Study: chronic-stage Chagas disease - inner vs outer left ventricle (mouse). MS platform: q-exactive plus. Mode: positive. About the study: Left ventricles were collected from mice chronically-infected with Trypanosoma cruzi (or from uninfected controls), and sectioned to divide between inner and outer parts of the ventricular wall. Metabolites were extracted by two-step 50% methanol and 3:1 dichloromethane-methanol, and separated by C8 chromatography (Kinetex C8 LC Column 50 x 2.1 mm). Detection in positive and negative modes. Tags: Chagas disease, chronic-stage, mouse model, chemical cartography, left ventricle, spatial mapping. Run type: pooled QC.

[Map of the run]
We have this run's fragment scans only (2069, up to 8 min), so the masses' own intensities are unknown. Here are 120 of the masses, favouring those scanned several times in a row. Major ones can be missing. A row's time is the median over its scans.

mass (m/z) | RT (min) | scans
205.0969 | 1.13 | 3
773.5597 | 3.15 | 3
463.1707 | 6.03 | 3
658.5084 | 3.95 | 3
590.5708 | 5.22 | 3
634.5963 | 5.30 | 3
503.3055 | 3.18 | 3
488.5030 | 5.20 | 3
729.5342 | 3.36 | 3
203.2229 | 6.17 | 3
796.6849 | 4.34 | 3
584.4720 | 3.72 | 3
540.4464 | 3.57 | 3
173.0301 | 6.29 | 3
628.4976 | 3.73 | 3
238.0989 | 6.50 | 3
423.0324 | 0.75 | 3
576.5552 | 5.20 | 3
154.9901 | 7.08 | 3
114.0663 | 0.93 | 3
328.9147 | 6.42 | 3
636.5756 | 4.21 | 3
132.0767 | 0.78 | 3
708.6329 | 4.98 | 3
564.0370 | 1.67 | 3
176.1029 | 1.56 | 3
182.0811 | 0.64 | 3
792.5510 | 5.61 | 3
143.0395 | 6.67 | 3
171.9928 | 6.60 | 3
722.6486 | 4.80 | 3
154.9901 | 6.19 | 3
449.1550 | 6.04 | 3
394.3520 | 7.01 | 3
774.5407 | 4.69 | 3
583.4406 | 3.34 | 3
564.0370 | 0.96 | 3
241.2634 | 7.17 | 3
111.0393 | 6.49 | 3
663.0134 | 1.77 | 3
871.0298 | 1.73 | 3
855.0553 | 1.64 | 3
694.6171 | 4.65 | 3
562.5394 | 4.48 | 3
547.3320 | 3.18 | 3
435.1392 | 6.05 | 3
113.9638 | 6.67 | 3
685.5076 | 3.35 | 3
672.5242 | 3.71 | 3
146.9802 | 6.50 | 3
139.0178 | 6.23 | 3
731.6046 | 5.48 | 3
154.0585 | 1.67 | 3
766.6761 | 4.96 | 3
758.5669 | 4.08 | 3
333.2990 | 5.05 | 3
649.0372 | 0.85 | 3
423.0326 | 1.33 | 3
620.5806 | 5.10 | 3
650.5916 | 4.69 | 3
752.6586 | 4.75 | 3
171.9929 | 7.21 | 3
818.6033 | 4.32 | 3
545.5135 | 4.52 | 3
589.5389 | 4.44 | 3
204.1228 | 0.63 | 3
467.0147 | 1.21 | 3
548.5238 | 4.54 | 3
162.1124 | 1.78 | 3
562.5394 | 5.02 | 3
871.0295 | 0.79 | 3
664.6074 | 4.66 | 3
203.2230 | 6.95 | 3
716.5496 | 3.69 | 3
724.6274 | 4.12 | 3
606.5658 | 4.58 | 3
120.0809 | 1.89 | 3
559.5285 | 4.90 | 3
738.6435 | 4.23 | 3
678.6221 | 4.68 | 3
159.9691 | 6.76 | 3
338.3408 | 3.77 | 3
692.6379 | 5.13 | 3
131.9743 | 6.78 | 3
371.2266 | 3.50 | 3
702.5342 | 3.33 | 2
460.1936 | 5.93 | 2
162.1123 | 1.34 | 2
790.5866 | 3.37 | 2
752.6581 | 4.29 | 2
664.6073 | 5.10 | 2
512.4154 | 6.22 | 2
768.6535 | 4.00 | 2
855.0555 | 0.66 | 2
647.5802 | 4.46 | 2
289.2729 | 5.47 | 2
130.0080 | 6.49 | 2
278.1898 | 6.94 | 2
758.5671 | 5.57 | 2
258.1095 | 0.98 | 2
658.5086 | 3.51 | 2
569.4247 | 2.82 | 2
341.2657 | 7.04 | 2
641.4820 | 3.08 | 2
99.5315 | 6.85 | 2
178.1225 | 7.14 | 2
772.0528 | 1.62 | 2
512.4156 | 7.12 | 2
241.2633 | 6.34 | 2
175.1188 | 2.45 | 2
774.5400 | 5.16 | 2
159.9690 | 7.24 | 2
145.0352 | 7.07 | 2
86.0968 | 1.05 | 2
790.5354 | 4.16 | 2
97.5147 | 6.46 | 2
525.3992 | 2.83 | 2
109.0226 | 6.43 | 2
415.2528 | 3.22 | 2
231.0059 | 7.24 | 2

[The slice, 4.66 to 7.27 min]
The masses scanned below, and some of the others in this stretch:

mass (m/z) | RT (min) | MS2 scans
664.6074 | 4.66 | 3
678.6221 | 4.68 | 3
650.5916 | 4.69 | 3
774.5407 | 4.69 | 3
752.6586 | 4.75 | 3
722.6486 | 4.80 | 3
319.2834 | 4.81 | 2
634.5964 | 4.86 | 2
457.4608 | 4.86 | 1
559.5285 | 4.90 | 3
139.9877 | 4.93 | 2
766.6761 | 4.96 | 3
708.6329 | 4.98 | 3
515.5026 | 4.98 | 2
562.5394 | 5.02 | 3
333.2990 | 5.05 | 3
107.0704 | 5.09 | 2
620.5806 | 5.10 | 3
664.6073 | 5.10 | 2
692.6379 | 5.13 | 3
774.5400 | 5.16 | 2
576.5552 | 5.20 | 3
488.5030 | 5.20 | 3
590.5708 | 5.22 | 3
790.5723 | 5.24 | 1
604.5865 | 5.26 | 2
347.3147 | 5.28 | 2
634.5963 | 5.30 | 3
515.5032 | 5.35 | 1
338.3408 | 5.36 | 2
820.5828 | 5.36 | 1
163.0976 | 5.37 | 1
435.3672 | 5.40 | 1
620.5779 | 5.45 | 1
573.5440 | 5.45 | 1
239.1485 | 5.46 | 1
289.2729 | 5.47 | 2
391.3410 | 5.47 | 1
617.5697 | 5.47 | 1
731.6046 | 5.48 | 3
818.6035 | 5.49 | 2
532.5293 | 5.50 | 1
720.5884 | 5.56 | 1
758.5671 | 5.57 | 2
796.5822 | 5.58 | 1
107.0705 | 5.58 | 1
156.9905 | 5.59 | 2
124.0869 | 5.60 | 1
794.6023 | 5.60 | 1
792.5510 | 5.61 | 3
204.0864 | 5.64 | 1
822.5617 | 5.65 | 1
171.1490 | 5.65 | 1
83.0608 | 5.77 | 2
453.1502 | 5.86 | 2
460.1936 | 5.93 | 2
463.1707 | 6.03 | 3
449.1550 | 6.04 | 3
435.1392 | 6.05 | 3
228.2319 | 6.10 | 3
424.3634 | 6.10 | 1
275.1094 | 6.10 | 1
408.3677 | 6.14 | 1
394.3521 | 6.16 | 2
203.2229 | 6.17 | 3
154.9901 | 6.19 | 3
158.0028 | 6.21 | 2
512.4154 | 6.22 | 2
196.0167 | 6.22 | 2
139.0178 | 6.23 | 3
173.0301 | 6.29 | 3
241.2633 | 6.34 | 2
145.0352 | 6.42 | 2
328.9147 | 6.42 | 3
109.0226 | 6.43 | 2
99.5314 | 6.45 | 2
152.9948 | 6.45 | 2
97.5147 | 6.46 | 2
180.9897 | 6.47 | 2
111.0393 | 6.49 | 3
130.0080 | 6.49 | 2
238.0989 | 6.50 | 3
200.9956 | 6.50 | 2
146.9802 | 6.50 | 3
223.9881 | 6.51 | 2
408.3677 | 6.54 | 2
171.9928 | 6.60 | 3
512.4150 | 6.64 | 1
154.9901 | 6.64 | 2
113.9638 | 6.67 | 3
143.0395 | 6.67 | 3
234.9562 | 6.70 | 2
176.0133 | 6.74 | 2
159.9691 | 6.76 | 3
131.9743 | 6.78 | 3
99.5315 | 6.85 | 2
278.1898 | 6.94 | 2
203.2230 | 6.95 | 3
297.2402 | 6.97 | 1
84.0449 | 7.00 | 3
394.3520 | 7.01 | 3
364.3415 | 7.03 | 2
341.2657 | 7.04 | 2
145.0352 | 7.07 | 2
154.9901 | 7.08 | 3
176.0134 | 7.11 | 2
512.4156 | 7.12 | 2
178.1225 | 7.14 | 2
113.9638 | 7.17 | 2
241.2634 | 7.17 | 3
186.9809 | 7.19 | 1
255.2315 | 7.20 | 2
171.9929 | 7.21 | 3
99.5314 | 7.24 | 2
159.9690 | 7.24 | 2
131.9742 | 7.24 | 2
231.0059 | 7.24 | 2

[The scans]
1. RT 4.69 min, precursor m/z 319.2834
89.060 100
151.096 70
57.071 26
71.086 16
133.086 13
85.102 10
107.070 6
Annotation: Neutral formula C18H38O4 ([M+H]+); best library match Triethylene Glycol Monododecyl Ether, SMILES CCCCCCCCCCCCOCCOCCOCCO. Chain, branch and double-bond positions are not determined.

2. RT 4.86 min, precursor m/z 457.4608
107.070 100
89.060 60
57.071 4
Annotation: Fragments: 107.070 C4H11O3+, 57.071 C4H9+. Tentative composition C29H61O3+.
Chance of each structure for C29H60O3 [M+H]+:
  CCCCCCCCCCCCCCCCCCCCCCCCCOCCOCCO (in silico): 0.15
  other: 0.85

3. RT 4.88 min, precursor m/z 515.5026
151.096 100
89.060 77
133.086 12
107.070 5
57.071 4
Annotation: The ion is C32H67O4+.

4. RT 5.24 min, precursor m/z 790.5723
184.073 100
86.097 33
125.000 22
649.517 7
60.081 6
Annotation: Assigned product ions: 184.073 C5H15NO4P+, 125.000 C2H6O4P+, 86.097 C5H12N+. Level 3: PC O-38:7 | C46H80NO7P | [M+H]+.

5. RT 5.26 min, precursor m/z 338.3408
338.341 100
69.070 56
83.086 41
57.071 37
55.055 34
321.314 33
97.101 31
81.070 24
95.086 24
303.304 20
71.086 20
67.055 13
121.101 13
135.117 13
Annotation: Neutral losses: H3N (ammonia) to 321.314. [M+H]+ of FA 22:1 amide, C22H43NO; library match, given at the level the spectrum supports.

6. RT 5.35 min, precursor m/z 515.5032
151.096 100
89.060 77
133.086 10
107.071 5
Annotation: Assigned product ions: 151.096 C6H15O4+, 107.071 C4H11O3+. The ion is C32H67O4+. Likely class: Organooxygen compounds.

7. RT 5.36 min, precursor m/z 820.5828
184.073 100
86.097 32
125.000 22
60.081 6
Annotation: Fragment formulas: 184.073 C5H15NO4P+, 125.000 C2H6O4P+, 86.097 C5H12N+. The ion is C47H83NO8P+.

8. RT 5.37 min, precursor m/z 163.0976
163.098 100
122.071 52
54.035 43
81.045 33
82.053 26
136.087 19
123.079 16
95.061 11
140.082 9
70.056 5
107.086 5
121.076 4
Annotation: The ion is C8H11N4+.

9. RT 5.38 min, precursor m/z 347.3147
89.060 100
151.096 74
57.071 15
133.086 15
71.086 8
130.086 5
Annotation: Peaks explained: 151.096 C6H15O4+, 71.086 C5H11+, 57.071 C4H9+. C20H43O4+; most likely C20H42O4 as [M+H]+. No structure assigned.
Chance of each structure for C20H42O4 [M+H]+:
  2-[2-(2-tetradecoxyethoxy)ethoxy]ethanol, CCCCCCCCCCCCCCOCCOCCOCCO: 0.62
  other: 0.38

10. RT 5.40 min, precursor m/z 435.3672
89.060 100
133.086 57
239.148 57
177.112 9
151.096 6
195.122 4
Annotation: Fragment formulas: 239.148 C10H23O6+, 151.096 C6H15O4+. Tentatively CCCCCCCCCCCCCCOCCOCCOCCOCCOCCO or a related isomer (C24H50O6, [M+H]+). Likely class: Organooxygen compounds.
Chance of each structure for C24H50O6 [M+H]+:
  CCCCCCCCCCCCCCOCCOCCOCCOCCOCCO: 0.41
  CCCCCCCCCCCCC(C)OCCOCCOCCOCCOCCO (in silico): 0.03
  other: 0.56

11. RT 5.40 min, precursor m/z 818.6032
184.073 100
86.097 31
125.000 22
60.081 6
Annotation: Fragment formulas: 184.073 C5H15NO4P+, 86.097 C5H12N+. Lipid: PC O-40:7 (C48H84NO7P, [M+H]+).

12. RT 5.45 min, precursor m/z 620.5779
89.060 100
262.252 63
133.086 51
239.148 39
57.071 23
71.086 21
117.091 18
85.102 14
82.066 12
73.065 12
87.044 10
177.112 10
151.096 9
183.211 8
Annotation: Small ions: 117.091 C6H13O2+, 89.060 C4H9O2+, 85.102 C6H13+, 71.086 C5H11+, 57.071 C4H9+. Formula: undetermined. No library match.

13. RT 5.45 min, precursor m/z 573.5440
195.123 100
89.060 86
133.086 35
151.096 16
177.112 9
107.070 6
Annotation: Small ions: 107.070 C4H11O3+, 89.060 C4H9O2+. Formula: undetermined. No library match.

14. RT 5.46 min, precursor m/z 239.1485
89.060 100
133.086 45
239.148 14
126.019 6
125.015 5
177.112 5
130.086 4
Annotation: [M+H]+ of C10H22O6; best candidate, uncertain: pentaethylene glycol, OCCOCCOCCOCCOCCO.
Chance of each structure for C10H22O6 [M+H]+:
  pentaethylene glycol, OCCOCCOCCOCCOCCO: 0.54
  other: 0.46

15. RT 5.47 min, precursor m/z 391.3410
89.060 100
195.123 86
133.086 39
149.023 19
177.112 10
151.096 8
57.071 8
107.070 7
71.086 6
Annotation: [M+H]+ of C22H46O5; probably 2-[2-[2-(2-tetradecoxyethoxy)ethoxy]ethoxy]ethanol, CCCCCCCCCCCCCCOCCOCCOCCOCCO or a near isomer.

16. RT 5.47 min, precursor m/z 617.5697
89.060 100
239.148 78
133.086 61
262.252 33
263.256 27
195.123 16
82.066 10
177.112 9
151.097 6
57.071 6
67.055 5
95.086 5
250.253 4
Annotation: Small ions: 89.060 C4H9O2+, 82.066 C5H8N+, 57.071 C4H9+. Formula: undetermined. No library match.

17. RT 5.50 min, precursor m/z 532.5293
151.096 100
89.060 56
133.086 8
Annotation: Tentatively 2-[2-(2-hexacosoxyethoxy)ethoxy]ethanol, CCCCCCCCCCCCCCCCCCCCCCCCCCOCCOCCOCCO or a related isomer (C32H66O4, [M+NH4]+).
Chance of each structure for C32H66O4 [M+NH4]+:
  2-[2-(2-hexacosoxyethoxy)ethoxy]ethanol, CCCCCCCCCCCCCCCCCCCCCCCCCCOCCOCCOCCO: 0.49
  1-[2-[2-(2-tridecoxyethoxy)ethoxy]ethoxy]tridecane, CCCCCCCCCCCCCOCCOCCOCCOCCCCCCCCCCCCC: 0.06
  other: 0.45

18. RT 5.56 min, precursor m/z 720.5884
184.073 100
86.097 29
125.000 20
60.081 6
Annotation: Fragment formulas: 184.073 C5H15NO4P+, 125.000 C2H6O4P+, 86.097 C5H12N+. Lipid: PC O-32:0 (C40H82NO7P, [M+H]+).

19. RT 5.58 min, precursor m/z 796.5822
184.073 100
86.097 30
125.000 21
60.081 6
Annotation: Peaks explained: 184.073 C5H15NO4P+, 125.000 C2H6O4P+, 86.097 C5H12N+. The ion is C45H83NO8P+. Likely class: Glycerophospholipids.

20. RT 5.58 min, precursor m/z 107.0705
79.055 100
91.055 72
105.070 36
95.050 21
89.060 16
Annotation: Precursor loses H2O to 89.060. Tentative composition C4H11O3+. The call may need more than this one scan.

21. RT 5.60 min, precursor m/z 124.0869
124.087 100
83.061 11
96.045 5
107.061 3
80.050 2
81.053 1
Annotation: Fragment formulas: 107.061 C6H7N2+, 83.061 C4H7N2+, 80.050 C5H6N+. The ion is C6H10N3+.

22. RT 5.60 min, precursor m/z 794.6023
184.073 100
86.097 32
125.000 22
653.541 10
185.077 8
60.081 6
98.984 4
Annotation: Peaks explained: 184.073 C5H15NO4P+, 125.000 C2H6O4P+, 86.097 C5H12N+, 60.081 C3H10N+. [M+H]+ of PC O-38:5, C46H84NO7P (rule-based lipid annotation).

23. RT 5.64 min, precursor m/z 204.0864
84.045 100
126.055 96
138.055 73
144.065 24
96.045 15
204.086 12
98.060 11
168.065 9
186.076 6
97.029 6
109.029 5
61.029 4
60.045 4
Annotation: Fragment formulas: 144.065 C6H10NO3+, 138.055 C7H8NO2+, 126.055 C6H8NO2+, 98.060 C5H8NO+, 96.045 C5H6NO+, 84.045 C4H6NO+. [M+H-H2O]+ of N-acetylglucosamine (C8H15NO6); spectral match. CC(=O)NC1C(O)OC(CO)C(O)C1O Alternative with the same formula: N-Acetyl-D-Mannosamine (CC(=O)NC(C=O)C(O)C(O)C(O)CO).

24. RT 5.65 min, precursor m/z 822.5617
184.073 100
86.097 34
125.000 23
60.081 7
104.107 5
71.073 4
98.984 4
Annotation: Assigned ions: 184.073 C5H15NO4P+, 125.000 C2H6O4P+, 104.107 C5H14NO+, 98.984 H4O4P+, 86.097 C5H12N+, 60.081 C3H10N+. C46H81NO9P+; most likely C46H80NO9P as [M+H]+. No structure assigned.

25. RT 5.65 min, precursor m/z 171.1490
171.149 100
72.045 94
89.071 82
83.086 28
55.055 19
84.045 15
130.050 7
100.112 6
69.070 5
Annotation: Assigned ions: 100.112 C6H14N+, 89.071 C3H9N2O+, 84.045 C4H6NO+, 83.086 C6H11+, 72.045 C3H6NO+, 55.055 C4H7+. C9H19N2O+; most likely C9H18N2O as [M+H]+. No structure assigned.
Chance of each structure for C9H18N2O [M+H]+:
  3-Cyclohexyl-1,1-dimethylurea, CN(C)C(=O)NC1CCCCC1: 0.49
  other: 0.51

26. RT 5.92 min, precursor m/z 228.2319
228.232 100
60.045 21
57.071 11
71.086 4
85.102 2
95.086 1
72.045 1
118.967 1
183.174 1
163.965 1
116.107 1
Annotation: Fragments: 60.045 C2H6NO+, 57.071 C4H9+. C14H30NO+; most likely C14H29NO as [M+H]+. No structure assigned.
Chance of each structure for C14H29NO [M+H]+:
  N-dodecylacetamide, CCCCCCCCCCCCNC(C)=O: 0.41
  other: 0.59

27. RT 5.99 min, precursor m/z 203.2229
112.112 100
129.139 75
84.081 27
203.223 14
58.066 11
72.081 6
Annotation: Assigned product ions: 129.139 C7H17N2+, 84.081 C5H10N+. Spermine, C10H26N4, [M+H]+, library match (level 2). SMILES C(CCCNCCCN)NCCCN

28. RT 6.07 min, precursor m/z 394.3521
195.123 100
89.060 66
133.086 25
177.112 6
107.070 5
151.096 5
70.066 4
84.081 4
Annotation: Fragments: 195.123 C8H19O5+, 151.096 C6H15O4+, 107.070 C4H11O3+. C21H48NO5+; most likely C21H44O5 as [M+NH4]+. No structure assigned.
Chance of each structure for C21H44O5 [M+NH4]+:
  2-[2-[2-(2-tridecoxyethoxy)ethoxy]ethoxy]ethanol, CCCCCCCCCCCCCOCCOCCOCCOCCO: 0.13
  2-[2-[2-(2-tridecan-7-yloxyethoxy)ethoxy]ethoxy]ethanol, CCCCCCC(CCCCCC)OCCOCCOCCOCCO: 0.06
  CCCCCCCCCCCC(C)OCCOCCOCCOCCO (in silico): 0.04
  other: 0.77

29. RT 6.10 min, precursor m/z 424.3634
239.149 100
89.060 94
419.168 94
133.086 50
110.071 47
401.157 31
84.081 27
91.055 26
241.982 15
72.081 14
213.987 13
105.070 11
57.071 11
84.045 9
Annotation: Fragments: 239.149 C10H23O6+, 105.070 C8H9+, 91.055 C7H7+, 57.071 C4H9+. The ion is C22H50NO6+. Likely class: Organooxygen compounds.

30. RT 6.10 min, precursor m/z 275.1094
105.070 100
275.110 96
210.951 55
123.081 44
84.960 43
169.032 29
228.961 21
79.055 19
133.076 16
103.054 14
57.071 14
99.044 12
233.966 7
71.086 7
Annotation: Fragments: 169.032 C8H9O2S+, 123.081 C8H11O+, 105.070 C8H9+. C16H19O2S+; most likely C16H18O2S as [M+H]+. No structure assigned. Likely class: Benzene and substituted derivatives.
Chance of each structure for C16H18O2S [M+H]+:
  4-(3,4-dimethylphenyl)sulfonyl-1,2-dimethylbenzene, Cc1ccc(S(=O)(=O)c2ccc(C)c(C)c2)cc1C: 0.12
  1-(3,5-dimethylphenyl)sulfonyl-3,5-dimethylbenzene, Cc1cc(C)cc(S(=O)(=O)c2cc(C)cc(C)c2)c1: 0.08
  other: 0.80

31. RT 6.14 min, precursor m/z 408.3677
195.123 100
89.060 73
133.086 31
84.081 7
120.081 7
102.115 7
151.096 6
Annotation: C22H50NO5+; most likely C22H46O5 as [M+NH4]+. No structure assigned.
Chance of each structure for C22H46O5 [M+NH4]+:
  2-[2-[2-(2-tetradecoxyethoxy)ethoxy]ethoxy]ethanol, CCCCCCCCCCCCCCOCCOCCOCCOCCO: 0.53
  other: 0.47

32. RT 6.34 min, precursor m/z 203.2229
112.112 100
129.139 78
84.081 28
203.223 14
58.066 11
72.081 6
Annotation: Fragments: 129.139 C7H17N2+, 84.081 C5H10N+, 72.081 C4H10N+, 58.066 C3H8N+. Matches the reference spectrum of Spermine. Formula C10H26N4, ion [M+H]+, structure NCCCNCCCCNCCCN.

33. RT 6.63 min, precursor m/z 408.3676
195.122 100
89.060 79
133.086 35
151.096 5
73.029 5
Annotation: Assigned product ions: 195.122 C8H19O5+, 151.096 C6H15O4+, 73.029 C3H5O2+. C22H50NO5+; most likely C22H46O5 as [M+NH4]+. No structure assigned.
Chance of each structure for C22H46O5 [M+NH4]+:
  2-[2-[2-(2-tetradecoxyethoxy)ethoxy]ethoxy]ethanol, CCCCCCCCCCCCCCOCCOCCOCCOCCO: 0.54
  other: 0.46

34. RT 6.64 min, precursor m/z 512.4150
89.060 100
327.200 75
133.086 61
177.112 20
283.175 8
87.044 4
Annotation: Fragment formulas: 327.200 C14H31O8+, 283.175 C12H27O7+, 89.060 C4H9O2+. C26H58NO8+; most likely C26H54O8 as [M+NH4]+. No structure assigned.

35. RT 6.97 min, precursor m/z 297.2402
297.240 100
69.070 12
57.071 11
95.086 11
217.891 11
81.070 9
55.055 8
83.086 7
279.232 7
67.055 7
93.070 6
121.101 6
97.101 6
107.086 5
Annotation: Peaks explained: 95.086 C7H11+, 81.070 C6H9+, 69.070 C5H9+, 57.071 C4H9+. C18H32O3, [M+H]+: FA 18:2;O or an isomer (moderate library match).

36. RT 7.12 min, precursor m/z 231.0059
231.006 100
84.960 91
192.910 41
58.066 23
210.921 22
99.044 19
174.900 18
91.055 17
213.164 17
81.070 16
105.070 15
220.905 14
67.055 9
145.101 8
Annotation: Small ions: 99.044 C5H7O2+, 91.055 C7H7+, 67.055 C5H7+. Formula: undetermined. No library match.

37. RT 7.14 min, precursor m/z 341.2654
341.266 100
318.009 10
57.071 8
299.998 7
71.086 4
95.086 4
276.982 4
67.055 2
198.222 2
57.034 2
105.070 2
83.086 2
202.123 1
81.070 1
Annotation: Tentative composition C18H38NaO4+. Another ion of the same compound would help confirm this.

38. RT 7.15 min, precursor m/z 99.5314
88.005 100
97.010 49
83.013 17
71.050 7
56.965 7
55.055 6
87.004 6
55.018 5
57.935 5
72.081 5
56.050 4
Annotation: Formula: undetermined. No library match.

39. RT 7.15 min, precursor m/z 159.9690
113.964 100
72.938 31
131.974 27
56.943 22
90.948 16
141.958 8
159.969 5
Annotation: Reads as inorganic or metal-containing ion.

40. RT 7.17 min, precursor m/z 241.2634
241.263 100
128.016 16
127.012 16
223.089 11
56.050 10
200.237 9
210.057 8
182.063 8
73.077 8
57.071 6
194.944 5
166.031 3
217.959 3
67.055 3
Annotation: Small ions: 73.077 C3H9N2+, 57.071 C4H9+, 56.050 C3H6N+. Formula: undetermined. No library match.

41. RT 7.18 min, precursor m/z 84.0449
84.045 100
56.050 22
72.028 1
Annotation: Precursor loses CO to 56.050. C4H6NO+; most likely C4H5NO as [M+H]+. No structure assigned.

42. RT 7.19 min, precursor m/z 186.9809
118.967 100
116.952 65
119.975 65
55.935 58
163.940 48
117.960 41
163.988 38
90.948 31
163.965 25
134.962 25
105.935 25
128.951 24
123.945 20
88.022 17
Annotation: Reads as inorganic or metal-containing ion.

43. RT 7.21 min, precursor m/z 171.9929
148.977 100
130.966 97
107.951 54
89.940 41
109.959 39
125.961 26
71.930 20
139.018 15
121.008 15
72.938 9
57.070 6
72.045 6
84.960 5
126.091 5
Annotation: Reads as inorganic or metal-containing ion.

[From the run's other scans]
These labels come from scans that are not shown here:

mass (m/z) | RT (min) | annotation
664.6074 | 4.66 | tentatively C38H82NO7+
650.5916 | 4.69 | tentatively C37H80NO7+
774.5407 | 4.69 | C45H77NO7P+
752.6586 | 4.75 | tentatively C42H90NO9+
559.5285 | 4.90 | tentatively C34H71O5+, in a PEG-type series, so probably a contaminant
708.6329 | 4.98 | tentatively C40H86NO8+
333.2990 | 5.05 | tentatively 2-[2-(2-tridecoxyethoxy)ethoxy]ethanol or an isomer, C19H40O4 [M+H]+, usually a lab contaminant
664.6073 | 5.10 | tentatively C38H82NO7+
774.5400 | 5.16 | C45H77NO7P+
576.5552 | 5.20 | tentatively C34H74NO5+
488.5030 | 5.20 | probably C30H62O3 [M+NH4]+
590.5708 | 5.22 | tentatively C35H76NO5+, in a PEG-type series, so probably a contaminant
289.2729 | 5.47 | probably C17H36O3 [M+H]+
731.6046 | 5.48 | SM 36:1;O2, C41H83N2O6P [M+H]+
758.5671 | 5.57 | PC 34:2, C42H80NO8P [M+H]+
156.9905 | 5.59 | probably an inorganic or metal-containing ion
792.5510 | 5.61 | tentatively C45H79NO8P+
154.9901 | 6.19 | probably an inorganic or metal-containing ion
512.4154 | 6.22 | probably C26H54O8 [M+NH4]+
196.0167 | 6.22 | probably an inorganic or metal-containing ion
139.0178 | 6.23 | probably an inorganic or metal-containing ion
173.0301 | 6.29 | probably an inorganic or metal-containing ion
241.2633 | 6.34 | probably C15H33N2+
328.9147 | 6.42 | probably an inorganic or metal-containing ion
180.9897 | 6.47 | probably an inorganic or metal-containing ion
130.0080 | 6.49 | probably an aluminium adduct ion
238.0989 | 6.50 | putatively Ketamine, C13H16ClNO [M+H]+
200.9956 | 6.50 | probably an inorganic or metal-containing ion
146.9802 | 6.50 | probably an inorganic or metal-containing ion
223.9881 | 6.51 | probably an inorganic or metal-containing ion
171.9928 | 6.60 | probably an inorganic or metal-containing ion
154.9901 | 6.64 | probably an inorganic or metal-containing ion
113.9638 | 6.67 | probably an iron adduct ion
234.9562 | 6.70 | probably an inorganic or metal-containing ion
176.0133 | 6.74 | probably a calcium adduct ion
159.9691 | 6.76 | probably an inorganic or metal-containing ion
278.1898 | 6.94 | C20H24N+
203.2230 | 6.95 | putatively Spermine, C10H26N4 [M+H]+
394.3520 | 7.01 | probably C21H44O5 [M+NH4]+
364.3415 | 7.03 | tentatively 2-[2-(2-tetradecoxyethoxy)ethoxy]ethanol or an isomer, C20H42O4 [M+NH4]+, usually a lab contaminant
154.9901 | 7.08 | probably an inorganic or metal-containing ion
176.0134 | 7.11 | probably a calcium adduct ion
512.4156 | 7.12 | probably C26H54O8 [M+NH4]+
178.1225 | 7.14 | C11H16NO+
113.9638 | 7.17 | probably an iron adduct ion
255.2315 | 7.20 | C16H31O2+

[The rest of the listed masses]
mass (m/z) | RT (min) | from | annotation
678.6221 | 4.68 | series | probably an ethoxylated polymer, in a series 44.026 Da apart in neutral mass
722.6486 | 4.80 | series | probably an ethoxylated polymer, in a series 44.026 Da apart in neutral mass
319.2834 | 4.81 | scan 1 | putatively Triethylene Glycol Monododecyl Ether or an isomer, C18H38O4 [M+H]+, usually a lab contaminant
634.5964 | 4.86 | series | probably an ethoxylated polymer, in a series 44.026 Da apart in neutral mass
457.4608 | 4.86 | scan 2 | tentatively C29H61O3+
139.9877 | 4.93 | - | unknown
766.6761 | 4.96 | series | probably an ethoxylated polymer, in a series 44.026 Da apart in neutral mass
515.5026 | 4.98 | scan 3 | C32H67O4+, in a PEG-type series, so probably a contaminant
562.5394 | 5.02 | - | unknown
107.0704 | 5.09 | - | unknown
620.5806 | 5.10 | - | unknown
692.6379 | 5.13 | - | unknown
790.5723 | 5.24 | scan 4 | PC O-38:7, C46H80NO7P [M+H]+
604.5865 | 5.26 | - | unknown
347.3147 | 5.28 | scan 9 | probably C20H42O4 [M+H]+
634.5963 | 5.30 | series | probably an ethoxylated polymer, in a series 44.026 Da apart in neutral mass
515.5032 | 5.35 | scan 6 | C32H67O4+, in a PEG-type series, so probably a contaminant
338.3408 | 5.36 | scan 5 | putatively FA 22:1 amide, C22H43NO [M+H]+, usually a lab contaminant
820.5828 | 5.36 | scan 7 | C47H83NO8P+
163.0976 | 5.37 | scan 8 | C8H11N4+
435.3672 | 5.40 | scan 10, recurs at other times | tentatively CCCCCCCCCCCCCCOCCOCCOCCOCCOCCO or an isomer, C24H50O6 [M+H]+, usually a lab contaminant (perhaps background, or a peak's tail)
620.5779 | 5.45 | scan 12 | unknown
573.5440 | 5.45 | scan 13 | unknown
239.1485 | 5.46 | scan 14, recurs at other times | tentatively pentaethylene glycol, C10H22O6 [M+H]+, usually a lab contaminant (perhaps background, or a peak's tail)
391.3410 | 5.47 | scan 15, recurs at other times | likely 2-[2-[2-(2-tetradecoxyethoxy)ethoxy]ethoxy]ethanol or an isomer, C22H46O5 [M+H]+, usually a lab contaminant (perhaps background, or a peak's tail)
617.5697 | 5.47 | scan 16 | unknown
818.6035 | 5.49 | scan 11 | PC O-40:7, C48H84NO7P [M+H]+
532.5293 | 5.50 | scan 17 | tentatively 2-[2-(2-hexacosoxyethoxy)ethoxy]ethanol or an isomer, C32H66O4 [M+NH4]+, usually a lab contaminant
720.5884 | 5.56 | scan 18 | PC O-32:0, C40H82NO7P [M+H]+
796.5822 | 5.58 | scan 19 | C45H83NO8P+
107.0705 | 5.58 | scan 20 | tentatively C4H11O3+
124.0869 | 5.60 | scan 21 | C6H10N3+
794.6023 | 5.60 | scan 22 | PC O-38:5, C46H84NO7P [M+H]+
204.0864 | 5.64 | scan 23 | putatively N-acetylglucosamine or an isomer, C8H15NO6 [M+H-H2O]+
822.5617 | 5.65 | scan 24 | probably C46H80NO9P [M+H]+
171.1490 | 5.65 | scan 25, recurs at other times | probably C9H18N2O [M+H]+ (perhaps background, or a peak's tail)
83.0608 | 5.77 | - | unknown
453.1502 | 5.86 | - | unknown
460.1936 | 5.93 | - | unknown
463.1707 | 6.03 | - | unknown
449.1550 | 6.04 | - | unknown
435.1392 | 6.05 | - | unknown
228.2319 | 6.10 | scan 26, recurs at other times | probably C14H29NO [M+H]+ (perhaps background, or a peak's tail)
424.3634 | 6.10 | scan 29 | C22H50NO6+
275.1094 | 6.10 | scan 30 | probably C16H18O2S [M+H]+
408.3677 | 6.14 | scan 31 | probably C22H46O5 [M+NH4]+
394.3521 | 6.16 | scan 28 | probably C21H44O5 [M+NH4]+
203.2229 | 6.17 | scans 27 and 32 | putatively Spermine, C10H26N4 [M+H]+
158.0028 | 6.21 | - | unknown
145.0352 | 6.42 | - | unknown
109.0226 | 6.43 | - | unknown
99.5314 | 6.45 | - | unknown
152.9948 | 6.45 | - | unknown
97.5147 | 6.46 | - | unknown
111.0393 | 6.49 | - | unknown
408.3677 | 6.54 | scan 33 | probably C22H46O5 [M+NH4]+
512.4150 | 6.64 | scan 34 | probably C26H54O8 [M+NH4]+
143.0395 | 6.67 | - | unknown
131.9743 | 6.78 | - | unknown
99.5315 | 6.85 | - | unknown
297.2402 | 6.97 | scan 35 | tentatively FA 18:2;O or an isomer, C18H32O3 [M+H]+
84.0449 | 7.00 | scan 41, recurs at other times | probably C4H5NO [M+H]+ (perhaps background, or a peak's tail)
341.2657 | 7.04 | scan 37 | tentatively C18H38NaO4+
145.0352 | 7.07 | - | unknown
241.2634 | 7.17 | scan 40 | unknown
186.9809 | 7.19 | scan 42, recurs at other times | probably an inorganic or metal-containing ion (perhaps background, or a peak's tail)
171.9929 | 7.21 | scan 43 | probably an inorganic or metal-containing ion
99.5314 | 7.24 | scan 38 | unknown
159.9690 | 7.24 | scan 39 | probably an inorganic or metal-containing ion
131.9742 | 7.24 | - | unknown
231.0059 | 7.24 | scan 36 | unknown